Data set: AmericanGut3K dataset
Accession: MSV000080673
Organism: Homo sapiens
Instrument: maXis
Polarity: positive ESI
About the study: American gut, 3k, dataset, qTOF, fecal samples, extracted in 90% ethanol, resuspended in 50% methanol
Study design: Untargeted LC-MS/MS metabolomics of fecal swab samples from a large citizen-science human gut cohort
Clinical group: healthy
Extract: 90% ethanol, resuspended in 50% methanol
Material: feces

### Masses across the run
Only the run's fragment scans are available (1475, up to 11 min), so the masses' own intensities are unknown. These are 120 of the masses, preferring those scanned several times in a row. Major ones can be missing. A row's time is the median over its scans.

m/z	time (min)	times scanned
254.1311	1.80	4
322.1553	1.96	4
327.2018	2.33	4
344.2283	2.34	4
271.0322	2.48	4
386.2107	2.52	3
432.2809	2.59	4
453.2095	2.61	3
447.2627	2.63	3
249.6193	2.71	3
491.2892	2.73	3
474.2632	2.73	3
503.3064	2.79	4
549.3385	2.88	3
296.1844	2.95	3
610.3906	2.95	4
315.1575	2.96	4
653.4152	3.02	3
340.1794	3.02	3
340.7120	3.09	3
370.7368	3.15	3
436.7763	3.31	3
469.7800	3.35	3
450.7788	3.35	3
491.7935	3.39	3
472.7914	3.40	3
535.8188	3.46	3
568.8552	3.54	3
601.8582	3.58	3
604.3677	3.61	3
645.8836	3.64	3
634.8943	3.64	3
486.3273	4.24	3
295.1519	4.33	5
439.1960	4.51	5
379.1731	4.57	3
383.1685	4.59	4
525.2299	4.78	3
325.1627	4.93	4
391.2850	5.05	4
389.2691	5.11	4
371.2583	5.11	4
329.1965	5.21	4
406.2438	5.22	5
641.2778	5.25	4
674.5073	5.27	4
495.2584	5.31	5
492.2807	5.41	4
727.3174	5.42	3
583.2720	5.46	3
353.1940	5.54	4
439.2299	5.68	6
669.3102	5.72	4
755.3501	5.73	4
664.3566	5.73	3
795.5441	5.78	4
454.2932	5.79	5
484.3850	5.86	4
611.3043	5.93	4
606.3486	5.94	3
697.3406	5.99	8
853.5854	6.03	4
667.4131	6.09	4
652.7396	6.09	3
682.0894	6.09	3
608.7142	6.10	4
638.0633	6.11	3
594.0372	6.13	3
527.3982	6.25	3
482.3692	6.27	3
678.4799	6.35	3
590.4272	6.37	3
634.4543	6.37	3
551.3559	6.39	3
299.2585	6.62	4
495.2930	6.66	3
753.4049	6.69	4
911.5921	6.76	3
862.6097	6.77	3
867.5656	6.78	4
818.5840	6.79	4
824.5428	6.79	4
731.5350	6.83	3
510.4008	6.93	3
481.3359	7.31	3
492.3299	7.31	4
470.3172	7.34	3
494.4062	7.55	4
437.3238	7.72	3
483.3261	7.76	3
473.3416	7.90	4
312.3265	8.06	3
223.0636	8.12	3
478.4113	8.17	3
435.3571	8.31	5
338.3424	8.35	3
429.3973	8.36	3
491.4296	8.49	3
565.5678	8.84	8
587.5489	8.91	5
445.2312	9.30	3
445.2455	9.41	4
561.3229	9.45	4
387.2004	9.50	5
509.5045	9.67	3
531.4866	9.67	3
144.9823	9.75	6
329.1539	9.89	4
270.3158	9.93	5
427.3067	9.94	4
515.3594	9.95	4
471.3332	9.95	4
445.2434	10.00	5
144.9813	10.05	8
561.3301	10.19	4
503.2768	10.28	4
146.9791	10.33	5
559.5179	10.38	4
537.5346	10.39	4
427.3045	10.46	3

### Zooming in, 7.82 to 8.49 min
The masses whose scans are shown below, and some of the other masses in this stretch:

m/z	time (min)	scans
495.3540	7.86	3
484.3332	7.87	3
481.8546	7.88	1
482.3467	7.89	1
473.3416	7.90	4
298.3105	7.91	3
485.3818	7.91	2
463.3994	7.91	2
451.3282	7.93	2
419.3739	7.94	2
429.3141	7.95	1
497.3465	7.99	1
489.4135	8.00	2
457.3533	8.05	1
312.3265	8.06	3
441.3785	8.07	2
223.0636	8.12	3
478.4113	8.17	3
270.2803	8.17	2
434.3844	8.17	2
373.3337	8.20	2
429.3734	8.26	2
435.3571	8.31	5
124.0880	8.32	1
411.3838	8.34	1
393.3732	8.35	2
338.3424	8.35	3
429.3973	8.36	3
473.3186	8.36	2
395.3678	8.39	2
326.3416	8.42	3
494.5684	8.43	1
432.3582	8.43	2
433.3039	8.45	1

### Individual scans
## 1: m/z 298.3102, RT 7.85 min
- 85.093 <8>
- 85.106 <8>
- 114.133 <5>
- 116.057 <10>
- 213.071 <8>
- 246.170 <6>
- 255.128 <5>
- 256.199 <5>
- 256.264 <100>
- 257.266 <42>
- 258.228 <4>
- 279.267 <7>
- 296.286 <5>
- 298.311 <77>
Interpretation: Likely formula C19H39NO ([M+H]+, ion C19H40NO+). A better scan would help confirm this. (p = 0.88).
Peak formulas, by exact mass: 256.264 C16H34NO+ loss of C3H6; 298.311 C19H40NO+ (precursor)
Candidates for C19H39NO [M+H]+, with the chance of each: Hexadecanoic acid propylamide, CCCCCCCCCCCCCCCC(=O)NCCC 0.29; Palmitoylisopropylamide, CCCCCCCCCCCCCCCC(=O)NC(C)C 0.04; other 0.67

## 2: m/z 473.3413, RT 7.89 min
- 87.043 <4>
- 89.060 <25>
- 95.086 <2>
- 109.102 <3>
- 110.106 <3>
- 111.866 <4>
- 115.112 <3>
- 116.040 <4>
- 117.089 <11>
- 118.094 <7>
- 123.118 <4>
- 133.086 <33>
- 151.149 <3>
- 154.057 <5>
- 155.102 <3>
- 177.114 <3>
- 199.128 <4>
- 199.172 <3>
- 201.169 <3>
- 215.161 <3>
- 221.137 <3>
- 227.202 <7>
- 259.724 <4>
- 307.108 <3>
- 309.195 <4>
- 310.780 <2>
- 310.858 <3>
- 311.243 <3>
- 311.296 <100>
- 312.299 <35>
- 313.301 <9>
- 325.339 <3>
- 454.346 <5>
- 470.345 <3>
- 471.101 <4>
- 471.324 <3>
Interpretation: By mass alone: 89.060 C4H9O2+.

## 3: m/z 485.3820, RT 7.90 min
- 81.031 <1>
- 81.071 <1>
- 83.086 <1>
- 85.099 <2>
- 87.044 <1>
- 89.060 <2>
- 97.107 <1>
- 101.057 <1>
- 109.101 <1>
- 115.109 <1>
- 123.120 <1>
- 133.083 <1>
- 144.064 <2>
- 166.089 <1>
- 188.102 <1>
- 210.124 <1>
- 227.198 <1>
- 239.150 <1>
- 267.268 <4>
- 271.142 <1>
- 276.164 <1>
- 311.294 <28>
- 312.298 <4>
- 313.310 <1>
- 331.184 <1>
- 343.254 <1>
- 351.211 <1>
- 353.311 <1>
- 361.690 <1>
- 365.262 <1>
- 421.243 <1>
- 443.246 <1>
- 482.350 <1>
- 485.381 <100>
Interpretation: Tentative composition C28H53O6+. A better scan would help confirm this. (p = 0.78).
Peak formulas, by exact mass: 267.268 C18H35O+; 311.294 C20H39O2+; 485.381 C28H53O6+ (precursor)
Candidates for C28H52O6 [M+H]+, with the chance of each: C=C(C)C(=O)OCCOCCOCCOC(=O)CCCCCCCCCCCCCCCCC 0.20; other 0.80

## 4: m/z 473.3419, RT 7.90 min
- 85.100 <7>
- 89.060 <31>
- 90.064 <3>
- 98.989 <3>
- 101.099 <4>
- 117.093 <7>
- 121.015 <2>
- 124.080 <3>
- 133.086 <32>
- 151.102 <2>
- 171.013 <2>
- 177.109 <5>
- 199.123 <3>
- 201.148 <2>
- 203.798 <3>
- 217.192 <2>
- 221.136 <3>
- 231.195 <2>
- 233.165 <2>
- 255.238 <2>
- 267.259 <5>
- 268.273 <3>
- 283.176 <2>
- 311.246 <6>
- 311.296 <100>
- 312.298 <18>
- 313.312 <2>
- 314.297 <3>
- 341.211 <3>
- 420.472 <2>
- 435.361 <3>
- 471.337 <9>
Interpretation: By mass alone: 89.060 C4H9O2+, 85.100 C6H13+.

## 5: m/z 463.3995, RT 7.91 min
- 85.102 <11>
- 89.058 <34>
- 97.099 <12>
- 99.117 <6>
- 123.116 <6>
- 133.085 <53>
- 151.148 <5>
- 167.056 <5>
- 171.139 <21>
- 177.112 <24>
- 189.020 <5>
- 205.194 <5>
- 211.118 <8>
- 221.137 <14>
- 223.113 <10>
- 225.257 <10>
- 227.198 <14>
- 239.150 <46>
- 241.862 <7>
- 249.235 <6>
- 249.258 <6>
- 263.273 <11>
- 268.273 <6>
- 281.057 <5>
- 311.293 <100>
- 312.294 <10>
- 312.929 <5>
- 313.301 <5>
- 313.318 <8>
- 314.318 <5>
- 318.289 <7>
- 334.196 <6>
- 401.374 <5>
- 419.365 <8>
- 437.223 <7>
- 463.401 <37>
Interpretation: Tentative composition C26H55O6+. A better scan would help confirm this.

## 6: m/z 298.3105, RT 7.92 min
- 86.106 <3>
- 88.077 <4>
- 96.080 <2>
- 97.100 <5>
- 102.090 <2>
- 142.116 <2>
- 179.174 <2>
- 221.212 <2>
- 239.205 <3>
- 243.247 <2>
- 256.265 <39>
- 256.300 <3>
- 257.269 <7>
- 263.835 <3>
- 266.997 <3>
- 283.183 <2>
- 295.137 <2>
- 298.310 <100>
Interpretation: Composition C19H40NO+; not identified further. A better scan would help confirm this.

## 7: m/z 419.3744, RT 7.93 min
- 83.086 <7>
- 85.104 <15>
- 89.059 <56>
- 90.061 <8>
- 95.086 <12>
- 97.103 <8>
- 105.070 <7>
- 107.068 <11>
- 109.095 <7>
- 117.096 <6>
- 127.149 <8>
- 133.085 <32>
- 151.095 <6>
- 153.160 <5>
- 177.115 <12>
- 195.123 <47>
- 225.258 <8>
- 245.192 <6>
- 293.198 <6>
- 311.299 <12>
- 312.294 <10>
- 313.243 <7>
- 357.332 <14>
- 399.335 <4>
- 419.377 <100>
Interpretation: By mass alone: 105.070 C8H9+, 95.086 C7H11+, 89.059 C4H9O2+, 83.086 C6H11+. Ranked ion formulas (unconfirmed): C24H51O5+, score 0.26.

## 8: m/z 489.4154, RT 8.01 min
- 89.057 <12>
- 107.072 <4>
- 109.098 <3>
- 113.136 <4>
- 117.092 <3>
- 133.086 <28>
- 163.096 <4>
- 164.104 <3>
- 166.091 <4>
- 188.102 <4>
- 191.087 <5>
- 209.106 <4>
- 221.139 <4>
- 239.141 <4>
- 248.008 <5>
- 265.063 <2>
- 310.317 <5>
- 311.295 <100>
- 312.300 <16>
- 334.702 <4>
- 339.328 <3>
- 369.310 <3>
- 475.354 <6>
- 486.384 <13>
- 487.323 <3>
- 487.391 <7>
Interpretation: Tentative composition C28H57O6+. (p = 0.60).
Peak formulas, by exact mass: 311.295 C20H39O2+
Candidates, with the chance of each: 2-[2-[2-(2-ethoxyethoxy)ethoxy]ethoxy]ethyl octadecanoate, CCCCCCCCCCCCCCCCCC(=O)OCCOCCOCCOCCOCC as [M+H]+ 0.20; hexadecyl 4-[2-[2-(2-ethoxyethoxy)ethoxy]ethoxy]butanoate, CCCCCCCCCCCCCCCCOC(=O)CCCOCCOCCOCCOCC as [M+H]+ 0.06; CCCCCCCCC=CCCCCCCCCOCCOCCOCCOCCOCCO as [M+H]+ 0.05; CCCCCCCCC(CCCCCC)COC(=O)CCCOCCOCCOCCOCC as [M+H]+ 0.04; CCCCCCCCCCCCCCCCOCCOCCOCCOCCOCCOCCO as [M+H-H2O]+ 0.04; other 0.61

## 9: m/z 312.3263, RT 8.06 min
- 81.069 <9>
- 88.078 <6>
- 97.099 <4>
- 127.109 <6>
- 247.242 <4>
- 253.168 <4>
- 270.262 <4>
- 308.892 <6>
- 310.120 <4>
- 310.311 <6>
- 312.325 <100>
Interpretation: Tentative composition C20H42NO+.

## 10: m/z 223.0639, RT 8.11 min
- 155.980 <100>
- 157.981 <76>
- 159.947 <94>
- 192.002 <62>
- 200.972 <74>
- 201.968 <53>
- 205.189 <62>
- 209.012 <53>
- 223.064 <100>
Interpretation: Tentative composition C9H19S3+. A better scan would help confirm this. Some main peaks are unassigned, so the spectrum may be mixed.

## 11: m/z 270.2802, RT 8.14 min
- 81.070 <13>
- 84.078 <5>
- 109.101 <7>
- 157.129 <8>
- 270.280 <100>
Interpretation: Tentative composition C17H36NO+. (p = 0.51).
Peak formulas, by exact mass: 81.070 C6H9+; 109.101 C8H13+; 270.280 C17H36NO+ (precursor)

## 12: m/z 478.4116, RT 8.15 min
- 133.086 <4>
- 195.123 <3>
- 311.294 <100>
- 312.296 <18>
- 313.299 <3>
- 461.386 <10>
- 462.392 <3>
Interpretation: Composition C26H56NO6+; not identified further. Some main peaks are unassigned, so the spectrum may be mixed.

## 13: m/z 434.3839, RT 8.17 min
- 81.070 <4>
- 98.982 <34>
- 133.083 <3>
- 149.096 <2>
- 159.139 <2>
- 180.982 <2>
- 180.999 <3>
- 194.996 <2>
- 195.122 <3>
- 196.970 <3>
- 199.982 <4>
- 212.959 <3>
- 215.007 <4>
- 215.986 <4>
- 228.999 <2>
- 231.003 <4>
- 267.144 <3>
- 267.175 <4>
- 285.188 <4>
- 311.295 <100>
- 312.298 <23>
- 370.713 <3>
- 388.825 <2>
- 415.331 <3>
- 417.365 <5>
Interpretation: Composition C24H52NO5+; not identified further. Some main peaks are unassigned, so the spectrum may be mixed.

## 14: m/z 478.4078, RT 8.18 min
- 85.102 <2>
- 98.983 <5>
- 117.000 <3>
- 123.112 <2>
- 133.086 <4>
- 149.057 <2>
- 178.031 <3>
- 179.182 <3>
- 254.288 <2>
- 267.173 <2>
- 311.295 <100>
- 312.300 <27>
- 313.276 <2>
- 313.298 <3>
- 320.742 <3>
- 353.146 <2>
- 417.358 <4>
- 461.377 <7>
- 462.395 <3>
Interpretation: Composition C26H56NO6+; not identified further. Some main peaks are unassigned, so the spectrum may be mixed.

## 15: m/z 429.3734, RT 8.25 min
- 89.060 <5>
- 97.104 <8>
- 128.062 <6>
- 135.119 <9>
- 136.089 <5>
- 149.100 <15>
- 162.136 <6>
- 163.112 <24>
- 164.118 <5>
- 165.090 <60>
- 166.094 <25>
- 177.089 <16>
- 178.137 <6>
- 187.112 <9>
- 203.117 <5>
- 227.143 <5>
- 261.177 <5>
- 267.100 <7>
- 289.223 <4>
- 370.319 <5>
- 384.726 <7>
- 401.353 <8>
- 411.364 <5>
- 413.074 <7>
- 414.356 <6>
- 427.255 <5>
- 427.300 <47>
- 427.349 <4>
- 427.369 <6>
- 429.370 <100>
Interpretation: Composition C29H49O2+; not identified further.

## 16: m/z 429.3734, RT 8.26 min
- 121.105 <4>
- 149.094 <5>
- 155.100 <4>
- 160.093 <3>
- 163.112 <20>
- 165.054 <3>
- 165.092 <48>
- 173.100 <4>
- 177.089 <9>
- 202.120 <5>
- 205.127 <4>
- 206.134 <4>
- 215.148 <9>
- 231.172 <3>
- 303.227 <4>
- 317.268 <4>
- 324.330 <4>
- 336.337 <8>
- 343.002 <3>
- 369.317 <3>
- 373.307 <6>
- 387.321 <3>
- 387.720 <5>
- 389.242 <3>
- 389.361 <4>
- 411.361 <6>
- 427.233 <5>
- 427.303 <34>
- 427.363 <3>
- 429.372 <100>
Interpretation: Composition C29H49O2+; not identified further.

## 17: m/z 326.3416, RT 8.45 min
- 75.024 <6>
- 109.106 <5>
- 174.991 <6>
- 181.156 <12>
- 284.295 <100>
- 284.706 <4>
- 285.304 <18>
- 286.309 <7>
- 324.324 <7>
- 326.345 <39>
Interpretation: Likely formula C21H43NO ([M+H]+, ion C21H44NO+). (p = 0.95). Class: Fatty Acyls.
Peak formulas, by exact mass: 284.295 C18H38NO+ loss of C3H6
Candidates for C21H43NO [M+H]+, with the chance of each: N-propan-2-yloctadecanamide, CCCCCCCCCCCCCCCCCC(=O)NC(C)C 0.33; 16-methyl-N-propan-2-ylheptadecanamide, CC(C)CCCCCCCCCCCCCCC(=O)NC(C)C 0.03; other 0.64

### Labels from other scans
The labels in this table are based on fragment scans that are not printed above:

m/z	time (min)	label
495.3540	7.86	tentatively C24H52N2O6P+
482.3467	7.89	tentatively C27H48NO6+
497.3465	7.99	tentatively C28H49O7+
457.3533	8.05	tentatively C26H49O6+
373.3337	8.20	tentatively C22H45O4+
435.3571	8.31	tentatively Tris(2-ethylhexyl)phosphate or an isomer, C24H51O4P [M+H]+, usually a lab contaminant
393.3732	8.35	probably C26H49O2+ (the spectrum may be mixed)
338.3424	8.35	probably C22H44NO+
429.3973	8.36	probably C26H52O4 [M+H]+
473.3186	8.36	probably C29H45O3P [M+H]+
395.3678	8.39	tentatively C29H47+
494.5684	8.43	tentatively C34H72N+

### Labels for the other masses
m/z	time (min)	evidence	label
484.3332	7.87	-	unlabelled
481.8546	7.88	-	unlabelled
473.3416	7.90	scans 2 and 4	unlabelled
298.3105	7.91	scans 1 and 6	probably C19H39NO [M+H]+
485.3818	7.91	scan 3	tentatively C28H53O6+
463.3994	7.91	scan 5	tentatively C26H55O6+
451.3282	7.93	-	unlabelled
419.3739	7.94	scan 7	unlabelled
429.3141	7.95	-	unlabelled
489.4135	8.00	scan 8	tentatively C28H57O6+
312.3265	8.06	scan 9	tentatively C20H42NO+
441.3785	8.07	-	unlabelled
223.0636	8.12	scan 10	tentatively C9H19S3+ (the spectrum may be mixed)
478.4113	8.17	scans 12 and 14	probably C26H56NO6+ (the spectrum may be mixed)
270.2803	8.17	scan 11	tentatively C17H36NO+
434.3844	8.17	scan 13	probably C24H52NO5+ (the spectrum may be mixed)
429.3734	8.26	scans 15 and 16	probably C29H49O2+
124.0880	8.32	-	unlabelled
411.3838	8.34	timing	probably [M+H-H2O]+ of the molecule that gives 429.3973 (C26H52O4)
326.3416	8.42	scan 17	probably C21H43NO [M+H]+
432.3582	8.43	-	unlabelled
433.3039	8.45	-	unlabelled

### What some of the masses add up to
- At 8.36 min, 2 masses probably come from one molecule, C26H52O4: 429.3973 [M+H]+ and 411.3838 [M+H-H2O]+.